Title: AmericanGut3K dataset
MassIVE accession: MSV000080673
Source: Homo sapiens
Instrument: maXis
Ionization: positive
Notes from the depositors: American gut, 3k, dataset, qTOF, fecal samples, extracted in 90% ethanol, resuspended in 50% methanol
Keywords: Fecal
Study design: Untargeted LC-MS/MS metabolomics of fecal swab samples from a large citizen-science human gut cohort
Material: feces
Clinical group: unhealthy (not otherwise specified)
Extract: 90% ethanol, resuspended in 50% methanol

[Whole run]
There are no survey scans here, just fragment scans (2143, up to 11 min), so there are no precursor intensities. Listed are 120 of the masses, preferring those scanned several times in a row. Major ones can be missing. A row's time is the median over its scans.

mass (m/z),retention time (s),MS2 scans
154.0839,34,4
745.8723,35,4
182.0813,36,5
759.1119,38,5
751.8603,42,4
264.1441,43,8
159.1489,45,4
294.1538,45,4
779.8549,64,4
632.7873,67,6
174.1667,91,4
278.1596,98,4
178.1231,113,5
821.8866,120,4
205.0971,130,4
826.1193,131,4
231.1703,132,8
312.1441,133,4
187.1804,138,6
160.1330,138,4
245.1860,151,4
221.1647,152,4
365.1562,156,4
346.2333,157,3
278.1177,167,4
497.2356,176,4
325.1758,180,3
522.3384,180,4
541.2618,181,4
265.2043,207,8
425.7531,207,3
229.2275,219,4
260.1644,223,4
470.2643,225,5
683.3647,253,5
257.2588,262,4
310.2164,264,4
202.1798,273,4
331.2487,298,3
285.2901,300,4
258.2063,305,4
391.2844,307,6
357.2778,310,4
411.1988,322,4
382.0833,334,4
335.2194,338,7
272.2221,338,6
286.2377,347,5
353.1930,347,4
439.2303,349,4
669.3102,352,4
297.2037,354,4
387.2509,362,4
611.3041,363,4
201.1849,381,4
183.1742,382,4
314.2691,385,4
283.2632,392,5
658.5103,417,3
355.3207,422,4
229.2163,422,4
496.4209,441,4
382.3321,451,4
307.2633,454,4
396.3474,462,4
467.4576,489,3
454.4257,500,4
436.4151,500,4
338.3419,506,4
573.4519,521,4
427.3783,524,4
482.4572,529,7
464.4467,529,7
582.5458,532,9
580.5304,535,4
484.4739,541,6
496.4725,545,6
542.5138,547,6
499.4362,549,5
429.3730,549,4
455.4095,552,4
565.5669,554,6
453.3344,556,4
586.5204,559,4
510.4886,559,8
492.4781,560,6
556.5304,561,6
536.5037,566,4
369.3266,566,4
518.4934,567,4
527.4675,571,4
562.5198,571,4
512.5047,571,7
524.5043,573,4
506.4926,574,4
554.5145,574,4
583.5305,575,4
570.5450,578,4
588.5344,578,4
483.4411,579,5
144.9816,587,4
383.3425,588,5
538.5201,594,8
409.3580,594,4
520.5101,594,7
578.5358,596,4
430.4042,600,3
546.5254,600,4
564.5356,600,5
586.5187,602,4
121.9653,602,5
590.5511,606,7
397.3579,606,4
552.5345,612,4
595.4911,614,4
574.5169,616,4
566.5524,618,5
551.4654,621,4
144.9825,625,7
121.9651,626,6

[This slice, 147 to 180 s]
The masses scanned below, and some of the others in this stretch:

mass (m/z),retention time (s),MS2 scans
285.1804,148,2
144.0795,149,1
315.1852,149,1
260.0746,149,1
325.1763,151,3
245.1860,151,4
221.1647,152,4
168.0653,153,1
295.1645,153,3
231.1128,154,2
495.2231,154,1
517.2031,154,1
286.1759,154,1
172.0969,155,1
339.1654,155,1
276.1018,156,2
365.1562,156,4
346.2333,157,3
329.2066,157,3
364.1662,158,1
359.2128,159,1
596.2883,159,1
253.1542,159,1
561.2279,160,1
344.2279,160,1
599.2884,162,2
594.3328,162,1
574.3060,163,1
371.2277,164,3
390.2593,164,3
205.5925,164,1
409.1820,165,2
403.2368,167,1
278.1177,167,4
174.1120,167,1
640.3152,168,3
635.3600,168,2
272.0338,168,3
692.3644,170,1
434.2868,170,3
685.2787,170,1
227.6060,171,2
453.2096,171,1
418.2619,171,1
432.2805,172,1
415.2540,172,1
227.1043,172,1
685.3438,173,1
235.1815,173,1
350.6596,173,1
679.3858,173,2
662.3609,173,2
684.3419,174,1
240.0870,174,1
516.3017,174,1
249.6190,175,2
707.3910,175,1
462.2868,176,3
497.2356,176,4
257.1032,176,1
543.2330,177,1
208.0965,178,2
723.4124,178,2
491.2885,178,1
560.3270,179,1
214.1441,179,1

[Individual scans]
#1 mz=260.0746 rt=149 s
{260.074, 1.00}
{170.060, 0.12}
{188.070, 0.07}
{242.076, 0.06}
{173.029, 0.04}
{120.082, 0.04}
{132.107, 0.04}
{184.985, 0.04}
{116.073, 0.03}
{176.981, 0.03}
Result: Ion formula probably C14H14NO2S+. A better scan would help confirm this.

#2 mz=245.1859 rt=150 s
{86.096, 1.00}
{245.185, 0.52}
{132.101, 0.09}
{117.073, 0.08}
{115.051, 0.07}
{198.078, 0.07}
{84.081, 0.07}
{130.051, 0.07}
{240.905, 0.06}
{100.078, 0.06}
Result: Tentatively Leucylleucine, CC(C)CC(N)C(=O)NC(CC(C)C)C(=O)O or a related isomer (C12H24N2O3, [M+H]+). Class: Carboxylic acids and derivatives.
Peaks:
- 245.185 C12H25N2O3+ (precursor)
- 132.101 C6H14NO2+
- 115.051 C4H7N2O2+
- 86.096 C5H12N+
- 84.081 C5H10N+
Structure candidates for C12H24N2O3 [M+H]+, most likely first:
- Leucylleucine, CC(C)CC(N)C(=O)NC(CC(C)C)C(=O)O, p=10%
- H-Leu-Ile-OH, CCC(C)C(NC(=O)C(N)CC(C)C)C(=O)O, p=6%
- not listed, p=84%

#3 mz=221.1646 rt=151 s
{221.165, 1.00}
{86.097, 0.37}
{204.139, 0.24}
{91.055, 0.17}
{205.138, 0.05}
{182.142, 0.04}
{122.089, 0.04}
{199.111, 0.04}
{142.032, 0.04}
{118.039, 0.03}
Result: C13H21N2O+; most likely C13H20N2O as [M+H]+. No structure assigned. A better scan would help confirm this.
Peaks:
- 221.165 C13H21N2O+ (precursor)
- 204.139 C13H18NO+
- 91.055 C7H7+
- 86.097 C5H12N+
Structure candidates for C13H20N2O [M+H]+, most likely first:
- N-(5-aminopentyl)-2-phenylacetamide, NCCCCCNC(=O)Cc1ccccc1 (in silico), p=21%
- not listed, p=79%

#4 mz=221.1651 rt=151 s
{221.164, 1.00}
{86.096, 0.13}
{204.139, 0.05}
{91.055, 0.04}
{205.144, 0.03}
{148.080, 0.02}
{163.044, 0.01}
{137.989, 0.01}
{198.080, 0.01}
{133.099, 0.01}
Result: C13H21N2O+; most likely C13H20N2O as [M+H]+. No structure assigned. A better scan would help confirm this.
Peaks:
- 221.164 C13H21N2O+ (precursor)
- 91.055 C7H7+
- 86.096 C5H12N+
Structure candidates for C13H20N2O [M+H]+, most likely first:
- N-(5-aminopentyl)-2-phenylacetamide, NCCCCCNC(=O)Cc1ccccc1 (in silico), p=20%
- not listed, p=80%

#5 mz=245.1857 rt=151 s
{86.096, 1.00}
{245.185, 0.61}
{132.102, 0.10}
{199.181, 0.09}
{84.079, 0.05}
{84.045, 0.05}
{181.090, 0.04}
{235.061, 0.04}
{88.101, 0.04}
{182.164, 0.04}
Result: C12H25N2O3+; most likely C12H24N2O3 as [M+H]+. No structure assigned. A better scan would help confirm this.
Peaks:
- 245.185 C12H25N2O3+ (precursor)
- 132.102 C6H14NO2+
- 86.096 C5H12N+
- 84.045 C4H6NO+
Structure candidates for C12H24N2O3 [M+H]+, most likely first:
- Leucylleucine, CC(C)CC(N)C(=O)NC(CC(C)C)C(=O)O, p=9%
- H-Leu-Ile-OH, CCC(C)C(NC(=O)C(N)CC(C)C)C(=O)O, p=8%
- 2-(2-aminohexanoylamino)-4-methylpentanoic acid, CCCCC(N)C(=O)NC(CC(C)C)C(=O)O, p=6%
- H-Ile-Leu-OH, CCC(C)C(N)C(=O)NC(CC(C)C)C(=O)O, p=4%
- not listed, p=73%

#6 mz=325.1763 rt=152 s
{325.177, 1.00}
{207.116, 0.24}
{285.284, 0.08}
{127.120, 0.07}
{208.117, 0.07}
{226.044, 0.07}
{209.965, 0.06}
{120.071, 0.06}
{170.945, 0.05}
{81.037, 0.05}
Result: Ion formula probably C16H25N2O5+. A better scan would help confirm this.

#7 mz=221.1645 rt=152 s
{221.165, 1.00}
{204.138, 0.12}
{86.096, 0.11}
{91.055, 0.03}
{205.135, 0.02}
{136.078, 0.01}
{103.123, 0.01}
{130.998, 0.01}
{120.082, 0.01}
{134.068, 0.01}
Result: C13H21N2O+; most likely C13H20N2O as [M+H]+. No structure assigned. A better scan would help confirm this.
Peaks:
- 221.165 C13H21N2O+ (precursor)
- 204.138 C13H18NO+
- 103.123 C5H15N2+
- 91.055 C7H7+
- 86.096 C5H12N+
Structure candidates for C13H20N2O [M+H]+, most likely first:
- N-(5-aminopentyl)-2-phenylacetamide, NCCCCCNC(=O)Cc1ccccc1 (in silico), p=20%
- not listed, p=80%

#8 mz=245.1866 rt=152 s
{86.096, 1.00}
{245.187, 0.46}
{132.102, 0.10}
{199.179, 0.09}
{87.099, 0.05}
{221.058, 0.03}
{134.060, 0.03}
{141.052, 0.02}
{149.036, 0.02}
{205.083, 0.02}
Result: C12H25N2O3+; most likely C12H24N2O3 as [M+H]+. No structure assigned. Class: Carboxylic acids and derivatives. A better scan would help confirm this.
Peaks:
- 245.187 C12H25N2O3+ (precursor)
- 132.102 C6H14NO2+
- 86.096 C5H12N+
Structure candidates for C12H24N2O3 [M+H]+, most likely first:
- Leucylleucine, CC(C)CC(N)C(=O)NC(CC(C)C)C(=O)O, p=23%
- H-Leu-Ile-OH, CCC(C)C(NC(=O)C(N)CC(C)C)C(=O)O, p=6%
- H-Ile-Leu-OH, CCC(C)C(N)C(=O)NC(CC(C)C)C(=O)O, p=3%
- not listed, p=68%

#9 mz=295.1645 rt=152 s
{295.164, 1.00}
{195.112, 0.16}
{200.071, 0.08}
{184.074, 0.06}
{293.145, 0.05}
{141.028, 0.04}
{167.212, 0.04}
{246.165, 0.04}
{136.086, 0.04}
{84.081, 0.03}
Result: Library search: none. No formula scored well. Fragments with one fitting formula: 136.086 C7H10N3+, 84.081 C5H10N+.

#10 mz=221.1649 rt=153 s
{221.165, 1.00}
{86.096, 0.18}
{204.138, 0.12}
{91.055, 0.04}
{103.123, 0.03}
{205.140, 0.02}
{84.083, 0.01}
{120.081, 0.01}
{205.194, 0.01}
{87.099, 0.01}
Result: C13H21N2O+; most likely C13H20N2O as [M+H]+. No structure assigned. A better scan would help confirm this.
Peaks:
- 221.165 C13H21N2O+ (precursor)
- 204.138 C13H18NO+
- 120.081 C8H10N+
- 103.123 C5H15N2+
- 91.055 C7H7+
- 86.096 C5H12N+
Structure candidates for C13H20N2O [M+H]+, most likely first:
- N-(5-aminopentyl)-2-phenylacetamide, NCCCCCNC(=O)Cc1ccccc1 (in silico), p=20%
- not listed, p=80%

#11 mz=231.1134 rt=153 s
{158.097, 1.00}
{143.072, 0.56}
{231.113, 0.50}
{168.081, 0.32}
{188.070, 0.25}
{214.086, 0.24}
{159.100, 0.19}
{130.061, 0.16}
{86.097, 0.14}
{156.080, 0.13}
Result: [M+H]+ of C13H14N2O2, probably Tetrahydroharman-3-carboxylic acid, CC1NC(C(=O)O)Cc2c1[nH]c1ccccc21.
Peaks:
- 231.113 C13H15N2O2+ (precursor)
- 214.086 C13H12NO2+
- 188.070 C11H10NO2+
- 168.081 C12H10N+
- 158.097 C11H12N+
- 156.080 C11H10N+
- 143.072 C10H9N+•
Structure candidates for C13H14N2O2 [M+H]+, most likely first:
- Tetrahydroharman-3-carboxylic acid, CC1NC(C(=O)O)Cc2c1[nH]c1ccccc21, p=81%
- not listed, p=19%

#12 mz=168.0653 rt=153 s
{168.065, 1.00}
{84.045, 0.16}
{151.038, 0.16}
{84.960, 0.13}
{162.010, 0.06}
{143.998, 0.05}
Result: Ion formula probably C8H10NO3+.

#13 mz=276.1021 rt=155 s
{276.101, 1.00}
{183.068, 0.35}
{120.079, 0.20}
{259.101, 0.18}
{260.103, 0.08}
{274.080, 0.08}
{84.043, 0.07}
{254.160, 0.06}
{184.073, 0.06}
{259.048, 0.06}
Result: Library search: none. No formula scored well.

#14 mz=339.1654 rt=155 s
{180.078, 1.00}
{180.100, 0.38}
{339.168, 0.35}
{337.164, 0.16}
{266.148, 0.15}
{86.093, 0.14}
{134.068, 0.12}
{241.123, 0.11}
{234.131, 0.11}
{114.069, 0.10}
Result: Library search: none. No formula scored well.

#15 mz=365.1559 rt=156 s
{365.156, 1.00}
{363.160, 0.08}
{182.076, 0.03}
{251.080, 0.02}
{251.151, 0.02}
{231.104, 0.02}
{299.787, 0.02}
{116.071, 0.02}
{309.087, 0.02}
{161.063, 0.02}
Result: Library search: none. No formula scored well.

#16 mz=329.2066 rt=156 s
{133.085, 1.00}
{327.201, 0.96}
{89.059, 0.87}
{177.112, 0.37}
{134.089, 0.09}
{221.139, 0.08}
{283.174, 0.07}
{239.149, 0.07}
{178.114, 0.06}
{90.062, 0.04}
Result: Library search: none. No formula scored well. Fragments with one fitting formula: 133.085 C6H13O3+, 89.059 C4H9O2+.

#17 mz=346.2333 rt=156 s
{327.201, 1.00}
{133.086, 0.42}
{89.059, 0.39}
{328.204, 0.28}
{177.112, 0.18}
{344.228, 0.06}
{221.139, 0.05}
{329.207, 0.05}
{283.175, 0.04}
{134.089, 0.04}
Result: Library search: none. No formula scored well. Fragments with one fitting formula: 133.086 C6H13O3+, 89.059 C4H9O2+.

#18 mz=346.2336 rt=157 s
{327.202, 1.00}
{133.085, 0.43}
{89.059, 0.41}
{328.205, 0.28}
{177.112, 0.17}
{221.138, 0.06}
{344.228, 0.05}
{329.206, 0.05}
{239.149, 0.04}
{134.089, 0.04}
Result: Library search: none. No formula scored well. Fragments with one fitting formula: 133.085 C6H13O3+, 89.059 C4H9O2+.

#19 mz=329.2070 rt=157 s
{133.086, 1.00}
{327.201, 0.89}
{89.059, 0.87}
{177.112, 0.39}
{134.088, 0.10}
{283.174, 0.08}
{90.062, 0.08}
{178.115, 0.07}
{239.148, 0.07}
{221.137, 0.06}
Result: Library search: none. No formula scored well. Fragments with one fitting formula: 133.086 C6H13O3+, 89.059 C4H9O2+.

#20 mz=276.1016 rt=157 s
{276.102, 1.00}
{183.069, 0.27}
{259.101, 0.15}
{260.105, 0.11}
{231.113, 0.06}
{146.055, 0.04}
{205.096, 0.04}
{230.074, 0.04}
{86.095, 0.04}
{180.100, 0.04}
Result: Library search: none. No formula scored well.

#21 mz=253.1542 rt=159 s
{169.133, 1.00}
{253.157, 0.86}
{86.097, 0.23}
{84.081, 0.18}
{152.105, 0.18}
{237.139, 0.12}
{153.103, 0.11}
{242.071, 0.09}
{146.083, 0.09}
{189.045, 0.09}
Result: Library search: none. Ranked ion formulas (unconfirmed): C13H21N2O3+, score 0.10. Fragments with one fitting formula: 169.133 C9H17N2O+, 86.097 C5H12N+.

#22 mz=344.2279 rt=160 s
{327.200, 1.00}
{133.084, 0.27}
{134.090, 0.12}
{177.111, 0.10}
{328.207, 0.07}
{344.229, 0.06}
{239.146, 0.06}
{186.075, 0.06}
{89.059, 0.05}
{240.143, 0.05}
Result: [M+NH4]+ of C14H30O8; best candidate, uncertain: heptaethylene glycol, OCCOCCOCCOCCOCCOCCOCCO. The call may need more than this one scan.
Peaks:
- 344.229 C14H34NO8+ (precursor)
- 327.200 C14H31O8+
- 240.143 C9H22NO6+
- 186.075 C8H12NO4+
- 177.111 C8H17O4+
- 89.059 C4H9O2+
Structure candidates for C14H30O8 [M+NH4]+, most likely first:
- heptaethylene glycol, OCCOCCOCCOCCOCCOCCOCCO, p=62%
- not listed, p=38%

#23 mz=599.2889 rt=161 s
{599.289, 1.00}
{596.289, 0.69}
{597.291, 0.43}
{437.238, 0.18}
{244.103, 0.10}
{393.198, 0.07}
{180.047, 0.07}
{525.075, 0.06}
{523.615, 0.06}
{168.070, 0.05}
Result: Ion formula probably C24H48NaO15+. Another ion of the same compound would help confirm this.

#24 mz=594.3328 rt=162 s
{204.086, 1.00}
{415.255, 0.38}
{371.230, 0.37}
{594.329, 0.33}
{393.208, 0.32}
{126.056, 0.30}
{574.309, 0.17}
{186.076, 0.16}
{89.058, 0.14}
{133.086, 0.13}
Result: Composition C24H52NO15+; not identified further. A better scan would help confirm this.
Peaks:
- 594.329 C24H52NO15+ (precursor)
- 415.255 C21H37NO7+•
- 204.086 C8H14NO5+
- 186.076 C8H12NO4+
- 133.086 C6H13O3+

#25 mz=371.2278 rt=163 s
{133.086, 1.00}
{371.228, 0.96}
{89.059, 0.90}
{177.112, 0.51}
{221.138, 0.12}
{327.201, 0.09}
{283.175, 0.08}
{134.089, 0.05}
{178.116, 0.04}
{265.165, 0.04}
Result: Composition C16H35O9+; not identified further.
Peaks:
- 371.228 C16H35O9+ (precursor)
- 327.201 C14H31O8+
- 283.175 C12H27O7+
- 221.138 C10H21O5+
- 177.112 C8H17O4+
- 133.086 C6H13O3+
- 89.059 C4H9O2+

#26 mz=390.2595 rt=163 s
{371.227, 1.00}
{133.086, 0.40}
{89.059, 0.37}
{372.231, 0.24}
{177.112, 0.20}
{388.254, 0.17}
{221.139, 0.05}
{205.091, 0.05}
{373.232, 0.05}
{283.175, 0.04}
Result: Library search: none. No formula scored well. Fragments with one fitting formula: 133.086 C6H13O3+, 89.059 C4H9O2+.

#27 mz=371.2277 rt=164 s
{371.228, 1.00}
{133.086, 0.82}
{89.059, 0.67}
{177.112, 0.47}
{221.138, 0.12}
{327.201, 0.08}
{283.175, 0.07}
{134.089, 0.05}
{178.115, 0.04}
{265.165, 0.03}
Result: Composition C16H35O9+; not identified further.
Peaks:
- 371.228 C16H35O9+ (precursor)
- 327.201 C14H31O8+
- 283.175 C12H27O7+
- 265.165 C12H25O6+
- 221.138 C10H21O5+
- 177.112 C8H17O4+
- 133.086 C6H13O3+
- 89.059 C4H9O2+

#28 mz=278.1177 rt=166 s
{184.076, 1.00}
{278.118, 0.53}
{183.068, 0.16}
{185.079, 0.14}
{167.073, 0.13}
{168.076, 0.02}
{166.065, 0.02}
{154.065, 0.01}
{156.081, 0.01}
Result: Level 4: C18H16NO2+.
Peaks:
- 278.118 C18H16NO2+ (precursor)
- 184.076 C12H10NO+
- 183.068 C12H9NO+•
- 167.073 C12H9N+•

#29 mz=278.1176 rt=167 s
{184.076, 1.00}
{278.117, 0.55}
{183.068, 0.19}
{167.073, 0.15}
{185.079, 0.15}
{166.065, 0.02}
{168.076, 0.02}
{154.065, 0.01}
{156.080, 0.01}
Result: The ion is best explained as C18H16NO2+.
Peaks:
- 278.117 C18H16NO2+ (precursor)
- 184.076 C12H10NO+
- 183.068 C12H9NO+•
- 167.073 C12H9N+•

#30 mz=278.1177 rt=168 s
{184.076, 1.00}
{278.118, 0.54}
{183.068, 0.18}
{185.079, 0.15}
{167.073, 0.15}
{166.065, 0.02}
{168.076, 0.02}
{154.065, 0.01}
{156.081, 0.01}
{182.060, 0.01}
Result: The ion is best explained as C18H16NO2+.
Peaks:
- 278.118 C18H16NO2+ (precursor)
- 184.076 C12H10NO+
- 183.068 C12H9NO+•
- 167.073 C12H9N+•

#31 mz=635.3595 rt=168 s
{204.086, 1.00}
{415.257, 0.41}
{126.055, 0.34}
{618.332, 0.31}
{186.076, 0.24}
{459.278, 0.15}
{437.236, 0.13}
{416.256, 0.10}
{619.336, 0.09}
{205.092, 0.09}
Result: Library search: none. No formula scored well. Losses from the precursor: NH3 to 618.332.

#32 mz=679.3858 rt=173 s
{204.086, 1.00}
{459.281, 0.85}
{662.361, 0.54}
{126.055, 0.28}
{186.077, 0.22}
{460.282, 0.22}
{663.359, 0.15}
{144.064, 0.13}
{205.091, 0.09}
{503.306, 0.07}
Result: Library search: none. No formula scored well.

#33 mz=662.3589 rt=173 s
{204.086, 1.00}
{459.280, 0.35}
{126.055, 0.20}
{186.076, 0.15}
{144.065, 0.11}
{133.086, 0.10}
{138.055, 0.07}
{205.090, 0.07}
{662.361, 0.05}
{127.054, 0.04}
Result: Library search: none. No formula scored well. Fragments with one fitting formula: 144.065 C6H10NO3+, 138.055 C7H8NO2+, 133.086 C6H13O3+, 126.055 C6H8NO2+.

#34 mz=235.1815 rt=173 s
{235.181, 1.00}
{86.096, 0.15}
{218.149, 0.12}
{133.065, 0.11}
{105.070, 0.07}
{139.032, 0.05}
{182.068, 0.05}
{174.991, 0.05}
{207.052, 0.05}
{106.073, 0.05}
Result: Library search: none. No formula scored well. Fragments with one fitting formula: 105.070 C8H9+, 86.096 C5H12N+.

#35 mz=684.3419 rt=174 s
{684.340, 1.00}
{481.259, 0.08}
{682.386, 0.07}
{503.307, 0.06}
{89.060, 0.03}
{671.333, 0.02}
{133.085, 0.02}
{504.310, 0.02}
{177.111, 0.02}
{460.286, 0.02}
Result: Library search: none. No formula scored well. Fragments with one fitting formula: 133.085 C6H13O3+, 89.060 C4H9O2+.

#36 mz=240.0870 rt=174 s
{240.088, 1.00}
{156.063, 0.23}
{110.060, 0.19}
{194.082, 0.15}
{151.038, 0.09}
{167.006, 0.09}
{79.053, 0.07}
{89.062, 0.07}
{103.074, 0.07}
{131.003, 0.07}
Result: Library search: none. No formula scored well. Losses from the precursor: CH2O2 to 194.082. Fragments with one fitting formula: 151.038 C8H7O3+, 110.060 C6H8NO+.

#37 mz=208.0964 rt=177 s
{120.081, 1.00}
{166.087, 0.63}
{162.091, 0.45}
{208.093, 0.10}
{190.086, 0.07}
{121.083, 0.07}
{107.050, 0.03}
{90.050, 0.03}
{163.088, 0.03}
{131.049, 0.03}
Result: C11H13NO3, seen as [M+H]+. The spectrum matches N-acetylphenylalanine, CC(=O)NC(Cc1ccccc1)C(=O)O (MSI level 2).
Peaks:
- 190.086 C11H12NO2+
- 166.087 C9H12NO2+
- 162.091 C10H12NO+
- 131.049 C9H7O+
- 120.081 C8H10N+ phenylalanine immonium

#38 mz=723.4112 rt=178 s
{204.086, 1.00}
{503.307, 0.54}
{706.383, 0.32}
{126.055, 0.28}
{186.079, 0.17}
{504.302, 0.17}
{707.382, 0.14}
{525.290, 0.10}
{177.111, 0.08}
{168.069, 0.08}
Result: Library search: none. No formula scored well. Losses from the precursor: NH3 to 706.383. Fragments with one fitting formula: 126.055 C6H8NO2+.

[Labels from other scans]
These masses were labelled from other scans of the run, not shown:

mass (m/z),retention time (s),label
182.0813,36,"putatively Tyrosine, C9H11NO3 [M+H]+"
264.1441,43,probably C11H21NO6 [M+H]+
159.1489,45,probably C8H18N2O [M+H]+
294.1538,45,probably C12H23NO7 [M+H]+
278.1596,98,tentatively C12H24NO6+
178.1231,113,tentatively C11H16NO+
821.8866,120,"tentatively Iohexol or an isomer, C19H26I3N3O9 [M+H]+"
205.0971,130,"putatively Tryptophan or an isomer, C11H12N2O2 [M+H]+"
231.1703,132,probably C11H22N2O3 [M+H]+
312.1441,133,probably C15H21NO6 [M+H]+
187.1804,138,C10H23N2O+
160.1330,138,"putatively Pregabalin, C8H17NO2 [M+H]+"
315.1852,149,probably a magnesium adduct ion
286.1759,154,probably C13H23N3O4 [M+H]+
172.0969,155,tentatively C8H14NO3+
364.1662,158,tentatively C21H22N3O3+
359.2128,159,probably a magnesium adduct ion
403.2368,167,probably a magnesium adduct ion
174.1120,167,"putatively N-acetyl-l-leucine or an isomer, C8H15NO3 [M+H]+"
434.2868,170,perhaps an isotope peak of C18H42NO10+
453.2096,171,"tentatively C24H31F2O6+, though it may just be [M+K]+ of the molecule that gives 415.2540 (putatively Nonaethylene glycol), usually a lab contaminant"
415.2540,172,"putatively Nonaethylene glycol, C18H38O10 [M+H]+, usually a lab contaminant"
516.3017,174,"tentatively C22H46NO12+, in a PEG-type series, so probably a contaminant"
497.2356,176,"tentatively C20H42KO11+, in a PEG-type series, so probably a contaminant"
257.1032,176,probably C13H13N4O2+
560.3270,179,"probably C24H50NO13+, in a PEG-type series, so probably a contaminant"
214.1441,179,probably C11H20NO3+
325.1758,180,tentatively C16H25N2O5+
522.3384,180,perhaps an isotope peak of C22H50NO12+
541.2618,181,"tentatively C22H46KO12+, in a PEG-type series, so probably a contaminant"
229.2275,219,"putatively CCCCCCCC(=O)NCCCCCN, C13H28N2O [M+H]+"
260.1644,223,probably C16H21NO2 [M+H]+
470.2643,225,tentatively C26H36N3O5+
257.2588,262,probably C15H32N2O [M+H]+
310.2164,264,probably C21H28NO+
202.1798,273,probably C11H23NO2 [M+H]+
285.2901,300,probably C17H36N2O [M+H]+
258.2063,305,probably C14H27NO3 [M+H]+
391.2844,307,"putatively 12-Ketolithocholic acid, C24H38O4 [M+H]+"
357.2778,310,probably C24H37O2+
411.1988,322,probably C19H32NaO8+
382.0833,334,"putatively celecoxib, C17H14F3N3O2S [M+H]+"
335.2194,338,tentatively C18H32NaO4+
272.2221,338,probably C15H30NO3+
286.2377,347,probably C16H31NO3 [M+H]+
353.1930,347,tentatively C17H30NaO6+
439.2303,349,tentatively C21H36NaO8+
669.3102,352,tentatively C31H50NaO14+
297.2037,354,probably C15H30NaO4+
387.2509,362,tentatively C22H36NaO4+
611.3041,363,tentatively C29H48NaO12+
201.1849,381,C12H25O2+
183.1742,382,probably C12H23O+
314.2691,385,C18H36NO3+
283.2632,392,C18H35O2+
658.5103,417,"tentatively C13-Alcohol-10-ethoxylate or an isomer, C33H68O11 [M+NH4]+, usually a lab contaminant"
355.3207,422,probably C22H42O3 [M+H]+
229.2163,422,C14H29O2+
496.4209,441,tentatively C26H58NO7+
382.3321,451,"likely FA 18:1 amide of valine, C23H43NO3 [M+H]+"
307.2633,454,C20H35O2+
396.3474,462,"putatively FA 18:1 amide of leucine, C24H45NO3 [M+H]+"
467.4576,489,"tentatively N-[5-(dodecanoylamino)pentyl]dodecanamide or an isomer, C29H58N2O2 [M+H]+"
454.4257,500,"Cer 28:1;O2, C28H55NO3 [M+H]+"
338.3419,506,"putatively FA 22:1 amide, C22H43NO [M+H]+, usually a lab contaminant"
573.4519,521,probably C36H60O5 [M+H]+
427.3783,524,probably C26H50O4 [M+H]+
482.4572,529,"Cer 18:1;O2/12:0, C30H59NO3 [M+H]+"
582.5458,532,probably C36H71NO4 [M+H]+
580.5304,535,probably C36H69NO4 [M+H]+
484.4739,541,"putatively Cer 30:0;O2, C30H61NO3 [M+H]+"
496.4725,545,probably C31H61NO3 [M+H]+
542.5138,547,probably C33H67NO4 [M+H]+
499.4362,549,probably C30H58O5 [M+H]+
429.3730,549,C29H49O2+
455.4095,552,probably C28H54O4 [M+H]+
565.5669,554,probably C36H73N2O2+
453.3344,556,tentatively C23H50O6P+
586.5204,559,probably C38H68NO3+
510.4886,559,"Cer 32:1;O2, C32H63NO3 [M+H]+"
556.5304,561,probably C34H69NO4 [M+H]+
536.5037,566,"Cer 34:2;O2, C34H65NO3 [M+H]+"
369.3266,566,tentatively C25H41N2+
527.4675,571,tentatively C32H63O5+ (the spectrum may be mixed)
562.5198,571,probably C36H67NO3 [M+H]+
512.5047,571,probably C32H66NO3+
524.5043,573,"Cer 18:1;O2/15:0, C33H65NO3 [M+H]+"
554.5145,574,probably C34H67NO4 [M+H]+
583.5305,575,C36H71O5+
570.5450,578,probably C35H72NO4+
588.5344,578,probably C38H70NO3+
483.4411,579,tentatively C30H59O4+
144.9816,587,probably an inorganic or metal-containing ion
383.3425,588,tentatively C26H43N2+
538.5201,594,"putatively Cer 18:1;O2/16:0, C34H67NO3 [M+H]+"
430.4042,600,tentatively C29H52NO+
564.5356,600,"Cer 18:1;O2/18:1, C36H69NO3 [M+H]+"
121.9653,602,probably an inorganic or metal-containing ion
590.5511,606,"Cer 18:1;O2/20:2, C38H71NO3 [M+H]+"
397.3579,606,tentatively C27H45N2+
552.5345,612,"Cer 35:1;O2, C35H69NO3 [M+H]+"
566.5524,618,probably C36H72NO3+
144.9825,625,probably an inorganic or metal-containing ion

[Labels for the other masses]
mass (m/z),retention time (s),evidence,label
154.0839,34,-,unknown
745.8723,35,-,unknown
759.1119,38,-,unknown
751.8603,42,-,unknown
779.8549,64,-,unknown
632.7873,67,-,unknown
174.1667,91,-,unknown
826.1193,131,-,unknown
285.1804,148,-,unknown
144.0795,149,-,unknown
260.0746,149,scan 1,tentatively C14H14NO2S+
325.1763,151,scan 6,tentatively C16H25N2O5+
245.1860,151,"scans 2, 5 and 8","tentatively Leucylleucine or an isomer, C12H24N2O3 [M+H]+"
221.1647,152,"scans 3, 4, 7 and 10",probably C13H20N2O [M+H]+
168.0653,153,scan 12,tentatively C8H10NO3+
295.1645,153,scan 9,unknown
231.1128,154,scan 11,"likely Tetrahydroharman-3-carboxylic acid, C13H14N2O2 [M+H]+"
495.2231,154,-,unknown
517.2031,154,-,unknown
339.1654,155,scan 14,unknown
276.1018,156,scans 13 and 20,unknown
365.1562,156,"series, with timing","probably [M+K]+ of the molecule that gives 344.2279 (tentatively heptaethylene glycol), usually a lab contaminant"
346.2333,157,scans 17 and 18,unknown
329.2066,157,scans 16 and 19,unknown
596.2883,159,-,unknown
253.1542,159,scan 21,unknown
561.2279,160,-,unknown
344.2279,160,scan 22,"tentatively heptaethylene glycol, C14H30O8 [M+NH4]+, usually a lab contaminant"
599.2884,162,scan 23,tentatively C24H48NaO15+
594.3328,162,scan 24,probably C24H52NO15+
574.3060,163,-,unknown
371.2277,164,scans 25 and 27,C16H35O9+
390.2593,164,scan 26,unknown
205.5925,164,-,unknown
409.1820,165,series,"likely an ethoxylated polymer, one of a series with steps of C2H4O"
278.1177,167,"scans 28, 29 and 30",C18H16NO2+
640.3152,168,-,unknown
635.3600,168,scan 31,unknown
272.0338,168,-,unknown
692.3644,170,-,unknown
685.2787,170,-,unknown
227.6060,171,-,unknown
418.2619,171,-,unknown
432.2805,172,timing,"probably [M+NH4]+ of the molecule that gives 415.2540 (putatively Nonaethylene glycol), usually a lab contaminant"
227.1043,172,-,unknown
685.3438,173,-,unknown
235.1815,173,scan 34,unknown
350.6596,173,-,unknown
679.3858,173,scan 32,unknown
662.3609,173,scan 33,unknown
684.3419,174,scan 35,unknown
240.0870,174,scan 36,unknown
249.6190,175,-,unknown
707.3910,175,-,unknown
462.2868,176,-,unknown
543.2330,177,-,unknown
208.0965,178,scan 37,"putatively N-acetylphenylalanine, C11H13NO3 [M+H]+"
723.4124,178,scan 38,unknown
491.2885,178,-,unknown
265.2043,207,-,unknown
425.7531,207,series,"likely an ethoxylated polymer, one of a series with steps of C2H4O"
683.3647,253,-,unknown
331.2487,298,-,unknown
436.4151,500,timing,probably [M+H-H2O]+ of the molecule that gives 454.4257 (Cer 28:1;O2)
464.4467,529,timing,probably [M+H-H2O]+ of the molecule that gives 482.4572 (Cer 18:1;O2/12:0)
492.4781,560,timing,probably [M+H-H2O]+ of the molecule that gives 510.4886 (Cer 32:1;O2)
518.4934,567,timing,probably [M+H-H2O]+ of the molecule that gives 536.5037 (Cer 34:2;O2)
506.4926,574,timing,probably [M+H-H2O]+ of the molecule that gives 524.5043 (Cer 18:1;O2/15:0)
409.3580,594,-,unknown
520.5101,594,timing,probably [M+H-H2O]+ of the molecule that gives 538.5201 (putatively Cer 18:1;O2/16:0)
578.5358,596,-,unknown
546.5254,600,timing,probably [M+H-H2O]+ of the molecule that gives 564.5356 (Cer 18:1;O2/18:1)
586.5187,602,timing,probably [M+Na]+ of the molecule that gives 564.5356 (Cer 18:1;O2/18:1)
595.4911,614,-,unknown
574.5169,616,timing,probably [M+Na]+ of the molecule that gives 552.5345 (Cer 35:1;O2)
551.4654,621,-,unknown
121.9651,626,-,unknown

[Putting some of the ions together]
- At 160 s, 2 masses probably come from one molecule, tentatively heptaethylene glycol (C14H30O8), usually a lab contaminant: 344.2279 [M+NH4]+ and 365.1562 [M+K]+.
- At 172 s, 2 masses probably come from one molecule, putatively Nonaethylene glycol (C18H38O10), usually a lab contaminant: 415.2540 [M+H]+ and 432.2805 [M+NH4]+.
- At 500 s, 2 masses probably come from one molecule, Cer 28:1;O2 (C28H55NO3): 454.4257 [M+H]+ and 436.4151 [M+H-H2O]+.
- At 529 s, 2 masses probably come from one molecule, Cer 18:1;O2/12:0 (C30H59NO3): 482.4572 [M+H]+ and 464.4467 [M+H-H2O]+.
- At 559 s, 2 masses probably come from one molecule, Cer 32:1;O2 (C32H63NO3): 510.4886 [M+H]+ and 492.4781 [M+H-H2O]+.
- At 566 s, 2 masses probably come from one molecule, Cer 34:2;O2 (C34H65NO3): 536.5037 [M+H]+ and 518.4934 [M+H-H2O]+.
- At 573 s, 2 masses probably come from one molecule, Cer 18:1;O2/15:0 (C33H65NO3): 524.5043 [M+H]+ and 506.4926 [M+H-H2O]+.
- At 594 s, 2 masses probably come from one molecule, putatively Cer 18:1;O2/16:0 (C34H67NO3): 538.5201 [M+H]+ and 520.5101 [M+H-H2O]+.
- At 600 s, 3 masses probably come from one molecule, Cer 18:1;O2/18:1 (C36H69NO3): 564.5356 [M+H]+, 586.5187 [M+Na]+ and 546.5254 [M+H-H2O]+.
- At 612 s, 2 masses probably come from one molecule, Cer 35:1;O2 (C35H69NO3): 552.5345 [M+H]+ and 574.5169 [M+Na]+.